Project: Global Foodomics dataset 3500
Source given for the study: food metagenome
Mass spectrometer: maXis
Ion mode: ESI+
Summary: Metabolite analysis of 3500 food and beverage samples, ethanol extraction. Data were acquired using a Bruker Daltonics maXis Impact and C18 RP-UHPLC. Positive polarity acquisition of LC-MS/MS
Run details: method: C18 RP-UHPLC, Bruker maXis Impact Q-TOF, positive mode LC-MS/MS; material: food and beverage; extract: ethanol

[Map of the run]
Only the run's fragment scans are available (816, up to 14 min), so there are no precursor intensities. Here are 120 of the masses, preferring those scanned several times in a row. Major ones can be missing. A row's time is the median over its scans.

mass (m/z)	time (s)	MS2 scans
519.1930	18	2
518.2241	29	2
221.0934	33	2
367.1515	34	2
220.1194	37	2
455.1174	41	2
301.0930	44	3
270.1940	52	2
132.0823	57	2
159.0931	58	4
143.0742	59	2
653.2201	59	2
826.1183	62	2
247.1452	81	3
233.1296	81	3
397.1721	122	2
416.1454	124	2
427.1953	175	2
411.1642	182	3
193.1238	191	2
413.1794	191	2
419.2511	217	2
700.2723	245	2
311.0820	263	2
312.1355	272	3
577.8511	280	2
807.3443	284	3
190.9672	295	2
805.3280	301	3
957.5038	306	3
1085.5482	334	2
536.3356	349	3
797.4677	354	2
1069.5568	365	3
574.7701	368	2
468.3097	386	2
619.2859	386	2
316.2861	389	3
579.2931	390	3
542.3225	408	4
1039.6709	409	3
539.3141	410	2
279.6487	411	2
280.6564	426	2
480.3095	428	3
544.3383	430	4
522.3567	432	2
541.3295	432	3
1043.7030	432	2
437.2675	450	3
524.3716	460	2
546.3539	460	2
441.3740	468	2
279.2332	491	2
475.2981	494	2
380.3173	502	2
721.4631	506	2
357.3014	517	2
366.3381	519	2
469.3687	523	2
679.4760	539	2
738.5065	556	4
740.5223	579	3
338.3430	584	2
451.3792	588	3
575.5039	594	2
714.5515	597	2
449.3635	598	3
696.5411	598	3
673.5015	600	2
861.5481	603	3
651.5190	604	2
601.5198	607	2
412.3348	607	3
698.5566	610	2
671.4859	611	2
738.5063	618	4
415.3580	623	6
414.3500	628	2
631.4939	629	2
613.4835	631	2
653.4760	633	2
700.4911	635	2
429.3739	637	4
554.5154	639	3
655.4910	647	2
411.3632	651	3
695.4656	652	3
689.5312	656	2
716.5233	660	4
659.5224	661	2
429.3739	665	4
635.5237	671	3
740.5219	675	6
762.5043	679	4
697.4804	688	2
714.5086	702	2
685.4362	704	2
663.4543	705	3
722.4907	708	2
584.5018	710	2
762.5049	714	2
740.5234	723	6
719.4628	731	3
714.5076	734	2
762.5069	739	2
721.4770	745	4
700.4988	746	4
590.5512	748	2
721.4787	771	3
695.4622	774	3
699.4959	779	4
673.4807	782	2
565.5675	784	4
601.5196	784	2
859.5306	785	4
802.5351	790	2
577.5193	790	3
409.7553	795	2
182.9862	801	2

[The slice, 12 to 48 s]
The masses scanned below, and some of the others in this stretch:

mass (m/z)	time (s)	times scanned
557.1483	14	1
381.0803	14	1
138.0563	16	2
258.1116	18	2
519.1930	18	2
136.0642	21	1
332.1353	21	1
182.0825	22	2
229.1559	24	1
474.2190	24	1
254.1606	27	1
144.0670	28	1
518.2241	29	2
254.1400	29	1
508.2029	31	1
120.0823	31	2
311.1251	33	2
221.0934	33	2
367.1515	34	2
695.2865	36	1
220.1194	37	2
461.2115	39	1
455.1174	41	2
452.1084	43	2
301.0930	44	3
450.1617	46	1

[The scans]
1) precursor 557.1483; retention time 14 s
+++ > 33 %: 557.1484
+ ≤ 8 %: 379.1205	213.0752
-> Likely formula C19H34O16 ([M+K]+, ion C19H34KO16+). Another ion of the same compound would help confirm this. Confidence 0.84.
Peak assignments: m/z 557.1484 precursor; m/z 379.1205 C17H24KO7+

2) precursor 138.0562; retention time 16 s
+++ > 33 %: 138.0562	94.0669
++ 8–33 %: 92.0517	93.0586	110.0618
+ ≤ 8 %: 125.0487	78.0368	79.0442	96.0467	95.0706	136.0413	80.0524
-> Composition C7H8NO2+; not identified further. A better scan would help confirm this.

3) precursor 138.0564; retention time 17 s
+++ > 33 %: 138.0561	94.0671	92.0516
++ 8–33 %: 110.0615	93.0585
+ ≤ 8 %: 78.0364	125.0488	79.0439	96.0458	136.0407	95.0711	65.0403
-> Composition C7H8NO2+; not identified further. A better scan would help confirm this.

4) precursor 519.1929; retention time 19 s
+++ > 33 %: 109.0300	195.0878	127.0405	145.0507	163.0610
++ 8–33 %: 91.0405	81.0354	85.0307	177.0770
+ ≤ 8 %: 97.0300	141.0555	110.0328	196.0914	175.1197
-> Comes out with scan 1, and the two masses fit one molecule, C19H34O16, as [M+K]+ there and [M+H]+ here. So this ion is probably C19H35O16+.
Peak assignments: m/z 195.0878 C7H15O6+; m/z 177.0770 C7H13O5+; m/z 163.0610 C6H11O5+; m/z 145.0507 C6H9O4+; m/z 141.0555 C7H9O3+; m/z 127.0405 C6H7O3+; m/z 109.0300 C6H5O2+; m/z 97.0300 C5H5O2+; m/z 91.0405 C3H7O3+

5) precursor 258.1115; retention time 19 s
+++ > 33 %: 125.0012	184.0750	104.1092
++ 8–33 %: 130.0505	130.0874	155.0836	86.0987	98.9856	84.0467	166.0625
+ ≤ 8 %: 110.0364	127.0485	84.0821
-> Composition C8H21NO6P+; not identified further. Confidence 1.00.
Peak assignments: m/z 184.0750 C5H15NO4P+ (loss of C3H6O2); m/z 155.0836 C5H16O3P+; m/z 130.0874 C6H12NO2+; m/z 130.0505 C5H8NO3+; m/z 125.0012 C2H6O4P+; m/z 98.9856 H4O4P+; m/z 84.0821 C5H10N+

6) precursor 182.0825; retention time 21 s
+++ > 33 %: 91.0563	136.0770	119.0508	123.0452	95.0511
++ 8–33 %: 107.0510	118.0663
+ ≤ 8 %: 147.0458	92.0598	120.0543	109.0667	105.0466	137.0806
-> Putatively Tyrosine (C9H11NO3, [M+H]+): NC(Cc1ccc(O)cc1)C(=O)O.
Peak assignments: m/z 147.0458 C9H7O2+ (loss of H2O + NH3); m/z 136.0770 C8H10NO+ tyrosine immonium; m/z 123.0452 C7H7O2+ (loss of C2H5NO); m/z 119.0508 C8H7O+ (loss of CH5NO2); m/z 118.0663 C8H8N+ (loss of CH2O2 + H2O); m/z 109.0667 C7H9O+ from *Cc1ccc(O)cc1; m/z 107.0510 C7H7O+ hydroxybenzyl

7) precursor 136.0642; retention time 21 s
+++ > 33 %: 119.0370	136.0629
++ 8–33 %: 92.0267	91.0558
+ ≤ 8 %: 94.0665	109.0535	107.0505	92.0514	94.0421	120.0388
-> Mass differences fit NH3 to 119.0370. Small ions: 107.0505 C7H7O+, 94.0665 C6H8N+, 91.0558 C7H7+. Formula candidates: C4H11ClN3+ 0.32. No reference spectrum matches.

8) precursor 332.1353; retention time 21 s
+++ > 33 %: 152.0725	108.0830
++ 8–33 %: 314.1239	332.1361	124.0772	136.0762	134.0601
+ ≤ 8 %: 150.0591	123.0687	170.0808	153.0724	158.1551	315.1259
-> Mass differences fit C6H12O6 to 152.0725. Small ions: 152.0725 C8H10NO2+, 124.0772 C7H10NO+. No confident formula. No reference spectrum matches.

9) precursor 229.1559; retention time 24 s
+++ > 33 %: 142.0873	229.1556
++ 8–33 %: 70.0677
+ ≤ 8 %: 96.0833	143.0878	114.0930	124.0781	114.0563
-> [M]+ of C11H21N2O3; best candidate, uncertain: Tmap, CC(C(=O)N1CCCC1C(=O)[O-])[N+](C)(C)C. Confidence 0.68.
Structure candidates, most likely first: 68% Tmap, CC(C(=O)N1CCCC1C(=O)[O-])[N+](C)(C)C as [M]+; 3% C[N+](C)(C)CCC(=O)N1CCCC1C(=O)O as [M]+ (in silico); 29% other
Peak assignments: m/z 229.1556 precursor; m/z 142.0873 C7H12NO2+ (loss of C4H9NO); m/z 114.0930 C6H12NO+; m/z 114.0563 C5H8NO2+

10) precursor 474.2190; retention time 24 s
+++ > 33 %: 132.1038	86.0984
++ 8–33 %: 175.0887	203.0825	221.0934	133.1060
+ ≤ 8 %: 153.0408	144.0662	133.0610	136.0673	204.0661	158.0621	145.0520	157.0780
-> Best ion formula, uncertain: C19H32N5O9+. A better scan would help confirm this. Confidence 0.80.
Peak assignments: m/z 221.0934 C11H13N2O3+; m/z 203.0825 C11H11N2O2+; m/z 175.0887 C10H11N2O+; m/z 158.0621 C10H8NO+; m/z 157.0780 C10H9N2+; m/z 153.0408 C4H9O6+; m/z 145.0520 C7H5N4+; m/z 144.0662 C6H10NO3+; m/z 133.0610 C4H9N2O3+; m/z 132.1038 C6H14NO2+

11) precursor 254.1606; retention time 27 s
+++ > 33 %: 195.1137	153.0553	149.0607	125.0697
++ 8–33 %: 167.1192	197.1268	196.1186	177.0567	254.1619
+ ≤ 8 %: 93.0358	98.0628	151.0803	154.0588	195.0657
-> [M+H]+ of C11H19N5O2; a weak lead is Verpacamide A, NC(N)=NCCCC1NC(=O)C2CCCN2C1=O or something close to it. A better scan would help confirm this. Confidence 0.52.
Peak assignments: m/z 254.1619 precursor; m/z 195.1137 C10H15N2O2+ (loss of CH5N3); m/z 167.1192 C9H15N2O+ (loss of C2H5N3O); m/z 153.0553 C6H7N3O2+•

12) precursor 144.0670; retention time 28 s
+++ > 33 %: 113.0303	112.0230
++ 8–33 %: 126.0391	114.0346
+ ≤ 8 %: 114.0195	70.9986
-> Best ion formula, uncertain: C6H10NO3+. May be an in-source fragment. Much of the strong signal is not assigned to this ion.

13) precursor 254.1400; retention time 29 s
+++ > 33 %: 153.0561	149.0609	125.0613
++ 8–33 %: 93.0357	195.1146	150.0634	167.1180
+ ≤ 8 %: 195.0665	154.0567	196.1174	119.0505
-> Formula candidates: C13H20NO4+ 0.65. If C13H20NO4+: assigned product ions: 195.0665 C10H11O4+, 153.0561 C8H9O3+, 149.0609 C9H9O2+, 125.0613 C7H9O2+, 119.0505 C8H7O+. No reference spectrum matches.

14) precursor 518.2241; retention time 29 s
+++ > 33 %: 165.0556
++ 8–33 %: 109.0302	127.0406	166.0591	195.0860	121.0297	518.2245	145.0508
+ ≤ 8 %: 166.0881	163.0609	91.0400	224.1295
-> Small ions: 127.0406 C6H7O3+, 109.0302 C6H5O2+. No confident formula. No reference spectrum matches.

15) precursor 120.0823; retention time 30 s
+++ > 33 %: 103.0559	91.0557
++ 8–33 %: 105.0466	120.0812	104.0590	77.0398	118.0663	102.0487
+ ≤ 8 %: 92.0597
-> Mass differences fit NH3 to 103.0559. Small ions: 118.0663 C8H8N+, 103.0559 C8H7+, 91.0557 C7H7+, 77.0398 C6H5+. Possible markers: 91.0557 (benzyl or tropylium). No confident formula. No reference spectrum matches.

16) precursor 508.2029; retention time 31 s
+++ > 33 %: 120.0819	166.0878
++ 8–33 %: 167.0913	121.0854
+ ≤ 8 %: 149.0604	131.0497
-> Best ion formula, uncertain: C21H34NO13+. Another ion of the same compound would help confirm this. Confidence 0.73.
Peak assignments: m/z 166.0878 C9H12NO2+; m/z 149.0604 C9H9O2+; m/z 131.0497 C9H7O+; m/z 120.0819 C8H10N+

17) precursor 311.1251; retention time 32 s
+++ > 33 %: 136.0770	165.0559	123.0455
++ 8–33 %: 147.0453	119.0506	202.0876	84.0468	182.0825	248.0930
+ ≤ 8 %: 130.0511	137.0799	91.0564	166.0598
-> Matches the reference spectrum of Glutamyltyrosine. Formula C14H18N2O6, ion [M+H]+, structure NC(CCC(=O)NC(Cc1ccc(O)cc1)C(=O)O)C(=O)O.
Peak assignments: m/z 248.0930 C13H14NO4+ (loss of CH5NO2); m/z 202.0876 C12H12NO2+; m/z 182.0825 C9H12NO3+ from *NC(Cc1ccc(O)cc1)C(=O)O; m/z 165.0559 C9H9O3+ from *C(Cc1ccc(O)cc1)C(=O)O; m/z 147.0453 C9H7O2+; m/z 136.0770 C8H10NO+ tyrosine immonium; m/z 130.0511 C5H8NO3+ from *C(=O)CCC(N)C(=O)O; m/z 123.0455 C7H7O2+; m/z 119.0506 C8H7O+

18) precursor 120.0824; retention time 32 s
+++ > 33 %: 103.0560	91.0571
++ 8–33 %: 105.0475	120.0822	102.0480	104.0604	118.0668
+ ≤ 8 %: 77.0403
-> Mass differences fit NH3 to 103.0560. Small ions: 118.0668 C8H8N+, 103.0560 C8H7+. No confident formula. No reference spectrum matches.

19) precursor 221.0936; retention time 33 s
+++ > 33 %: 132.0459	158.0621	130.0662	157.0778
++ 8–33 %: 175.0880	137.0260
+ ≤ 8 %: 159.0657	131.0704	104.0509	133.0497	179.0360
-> Likely formula C11H12N2O3 ([M+H]+, ion C11H13N2O3+). Confidence 0.98.
Structure candidates for C11H12N2O3 [M+H]+, most likely first: 39% Oxindolylalanine, NC(CC1C(=O)Nc2ccccc21)C(=O)O; 5% 2-amino-3-(3-hydroxyindol-3-yl)propanoic acid, NC(CC1(O)C=Nc2ccccc21)C(=O)O; 4% 2-(3-amino-2-oxo-3,4-dihydro-1H-quinolin-4-yl)acetic acid, NC1C(=O)Nc2ccccc2C1CC(=O)O; 3% NC1CC2(O)C(O)c3ccccc3N2C1=O (in silico); 49% other
Peak assignments: m/z 175.0880 C10H11N2O+ (loss of CH2O2); m/z 158.0621 C10H8NO+ (loss of CH5NO2); m/z 157.0778 C10H9N2+ (loss of CH2O2 + H2O); m/z 132.0459 C8H6NO+ (loss of C3H7NO2); m/z 130.0662 C9H8N+ (loss of C2H5NO3); m/z 104.0509 C7H6N+

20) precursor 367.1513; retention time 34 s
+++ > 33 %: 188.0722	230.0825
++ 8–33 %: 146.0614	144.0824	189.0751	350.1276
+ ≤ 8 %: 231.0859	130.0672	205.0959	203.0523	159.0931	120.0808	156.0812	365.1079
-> Likely formula C17H22N2O7 ([M+H]+, ion C17H23N2O7+). Confidence 0.98.
Structure candidates for C17H22N2O7 [M+H]+, most likely first: 29% Tryptophan 2-C-mannoside, NC(Cc1c(C2OC(CO)C(O)C(O)C2O)[nH]c2ccccc12)C(=O)O; 9% 1-beta-D-Glucopyranosyl-L-tryptophan, NC(Cc1cn(C2OC(CO)C(O)C(O)C2O)c2ccccc12)C(=O)O; 4% NC(Cc1c[nH]c2ccccc12)C(=O)OC1C(O)OC(CO)C(O)C1O; 58% other
Peak assignments: m/z 350.1276 C17H20NO7+ (loss of NH3); m/z 230.0825 C13H12NO3+; m/z 188.0722 C11H10NO2+; m/z 159.0931 C10H11N2+; m/z 156.0812 C11H10N+; m/z 146.0614 C9H8NO+; m/z 144.0824 C10H10N+; m/z 130.0672 C9H8N+; m/z 120.0808 C8H10N+

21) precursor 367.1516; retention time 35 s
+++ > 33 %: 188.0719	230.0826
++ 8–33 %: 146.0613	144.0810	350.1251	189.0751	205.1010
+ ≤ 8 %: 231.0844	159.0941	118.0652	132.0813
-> Likely formula C17H22N2O7 ([M+H]+, ion C17H23N2O7+). Confidence 0.98.
Structure candidates for C17H22N2O7 [M+H]+, most likely first: 29% Tryptophan 2-C-mannoside, NC(Cc1c(C2OC(CO)C(O)C(O)C2O)[nH]c2ccccc12)C(=O)O; 9% 1-beta-D-Glucopyranosyl-L-tryptophan, NC(Cc1cn(C2OC(CO)C(O)C(O)C2O)c2ccccc12)C(=O)O; 4% NC(Cc1c[nH]c2ccccc12)C(=O)OC1C(O)OC(CO)C(O)C1O; 58% other
Peak assignments: m/z 350.1251 C17H20NO7+ (loss of NH3); m/z 230.0826 C13H12NO3+; m/z 188.0719 C11H10NO2+; m/z 146.0613 C9H8NO+; m/z 144.0810 C10H10N+; m/z 132.0813 C9H10N+; m/z 118.0652 C8H8N+

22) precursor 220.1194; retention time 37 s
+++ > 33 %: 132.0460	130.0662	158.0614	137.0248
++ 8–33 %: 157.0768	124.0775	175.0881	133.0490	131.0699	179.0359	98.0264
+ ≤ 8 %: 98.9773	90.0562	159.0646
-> [M+H]+ of C9H17NO5; best candidate, uncertain: pantothenic acid, CC(C)(CO)C(O)C(=O)NCCC(=O)O. A better scan would help confirm this. Confidence 0.54.
Structure candidates for C9H17NO5 [M+H]+, most likely first: 54% pantothenic acid, CC(C)(CO)C(O)C(=O)NCCC(=O)O; 4% 2-[(2,4-dihydroxy-3,3-dimethylbutanoyl)amino]propanoic acid, CC(NC(=O)C(O)C(C)(C)CO)C(=O)O; 4% 3-[(2,4-dihydroxy-4-methylpentanoyl)amino]propanoic acid, CC(C)(O)CC(O)C(=O)NCCC(=O)O; 38% other
Peak assignments: m/z 132.0460 C8H6NO+; m/z 130.0662 C9H8N+; m/z 124.0775 C7H10NO+; m/z 90.0562 C3H8NO2+

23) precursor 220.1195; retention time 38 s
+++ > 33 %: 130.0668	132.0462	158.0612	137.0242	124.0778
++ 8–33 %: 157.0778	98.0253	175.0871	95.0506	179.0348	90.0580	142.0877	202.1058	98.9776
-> Composition C9H18NO5+; not identified further. A better scan would help confirm this.

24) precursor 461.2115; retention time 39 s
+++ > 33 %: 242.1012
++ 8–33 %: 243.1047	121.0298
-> Comes out with scan 22, and together they fit one molecule, C9H17NO5, as [M+H]+ there and [2M+Na]+ here. That would make the ion C18H34N2NaO10+.
Peak assignments: m/z 242.1012 C9H17NNaO5+; m/z 121.0298 C7H5O2+

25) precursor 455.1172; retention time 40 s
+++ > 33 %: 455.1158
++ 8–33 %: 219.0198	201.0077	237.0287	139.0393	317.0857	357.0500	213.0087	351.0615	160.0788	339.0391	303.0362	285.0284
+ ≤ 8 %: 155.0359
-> Small ions: 155.0359 C7H7O4+. No confident formula. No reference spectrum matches.

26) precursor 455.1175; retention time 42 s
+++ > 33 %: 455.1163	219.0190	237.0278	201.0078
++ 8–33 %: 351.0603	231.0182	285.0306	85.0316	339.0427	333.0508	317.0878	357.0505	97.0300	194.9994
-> Composition C18H24NaO12+; not identified further. A better scan would help confirm this.

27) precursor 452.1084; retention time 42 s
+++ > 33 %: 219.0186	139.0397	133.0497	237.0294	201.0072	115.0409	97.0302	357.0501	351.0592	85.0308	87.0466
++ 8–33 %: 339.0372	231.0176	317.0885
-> Small ions: 115.0409 C5H7O3+, 97.0302 C5H5O2+. Formula candidates: C15H23N3O11P+ 0.18. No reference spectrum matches.

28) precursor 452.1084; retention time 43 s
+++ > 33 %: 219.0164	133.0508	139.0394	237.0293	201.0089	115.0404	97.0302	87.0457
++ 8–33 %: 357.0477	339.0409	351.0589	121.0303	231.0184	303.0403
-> Small ions: 115.0404 C5H7O3+, 97.0302 C5H5O2+, 87.0457 C4H7O2+. Formula candidates: C15H23N3O11P+ 0.24. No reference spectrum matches.

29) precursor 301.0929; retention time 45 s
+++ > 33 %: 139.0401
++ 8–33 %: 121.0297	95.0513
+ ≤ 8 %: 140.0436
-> Likely formula C13H16O8 ([M+H]+, ion C13H17O8+). Confidence 0.98.
Structure candidates for C13H16O8 [M+H]+, most likely first: 10% Benzoic acid + 1O, O-Hex, O=C(O)c1ccc(OC2OC(CO)C(O)C(O)C2O)cc1; 9% 1-(4-Hydroxybenzoyl)glucose, O=C(OC1OC(CO)C(O)C(O)C1O)c1ccc(O)cc1; 81% other
Peak assignments: m/z 139.0401 C7H7O3+; m/z 121.0297 C7H5O2+

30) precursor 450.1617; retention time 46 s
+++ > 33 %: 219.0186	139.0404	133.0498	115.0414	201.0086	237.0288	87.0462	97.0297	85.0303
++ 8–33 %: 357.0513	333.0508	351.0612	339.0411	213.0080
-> Best ion formula, uncertain: C18H28NO12+. Confidence 0.81.
Peak assignments: m/z 237.0288 C10H7NO6+•; m/z 139.0404 C7H7O3+; m/z 133.0498 C5H9O4+; m/z 97.0297 C5H5O2+

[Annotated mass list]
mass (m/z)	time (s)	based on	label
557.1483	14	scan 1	probably C19H34O16 [M+K]+
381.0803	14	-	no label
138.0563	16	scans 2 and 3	probably C7H8NO2+
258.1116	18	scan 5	C8H21NO6P+
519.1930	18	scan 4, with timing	probably [M+H]+ of the molecule that gives 557.1483 (C19H34O16)
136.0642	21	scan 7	no label
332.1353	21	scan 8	no label
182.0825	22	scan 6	putatively Tyrosine, C9H11NO3 [M+H]+
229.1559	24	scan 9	tentatively Tmap, C11H21N2O3 [M]+
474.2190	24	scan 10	tentatively C19H32N5O9+
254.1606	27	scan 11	tentatively Verpacamide A or an isomer, C11H19N5O2 [M+H]+
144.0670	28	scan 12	tentatively C6H10NO3+ (the spectrum may be mixed)
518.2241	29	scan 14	no label
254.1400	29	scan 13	no label
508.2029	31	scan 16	tentatively C21H34NO13+
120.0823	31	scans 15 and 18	no label
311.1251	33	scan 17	putatively Glutamyltyrosine, C14H18N2O6 [M+H]+
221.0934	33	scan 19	probably C11H12N2O3 [M+H]+
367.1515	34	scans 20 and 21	probably C17H22N2O7 [M+H]+
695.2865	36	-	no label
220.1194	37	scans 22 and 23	tentatively pantothenic acid, C9H17NO5 [M+H]+
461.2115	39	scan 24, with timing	probably [2M+Na]+ of the molecule that gives 220.1194 (tentatively pantothenic acid)
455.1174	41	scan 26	probably C18H24NaO12+
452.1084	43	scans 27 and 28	no label
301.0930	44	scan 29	probably C13H16O8 [M+H]+
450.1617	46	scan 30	tentatively C18H28NO12+

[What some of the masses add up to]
- At 14 s, 2 masses probably come from one molecule, C19H34O16: 557.1483 [M+K]+ and 519.1930 [M+H]+.
- At 37 s, 2 masses probably come from one molecule, tentatively pantothenic acid (C9H17NO5): 220.1194 [M+H]+ and 461.2115 [2M+Na]+.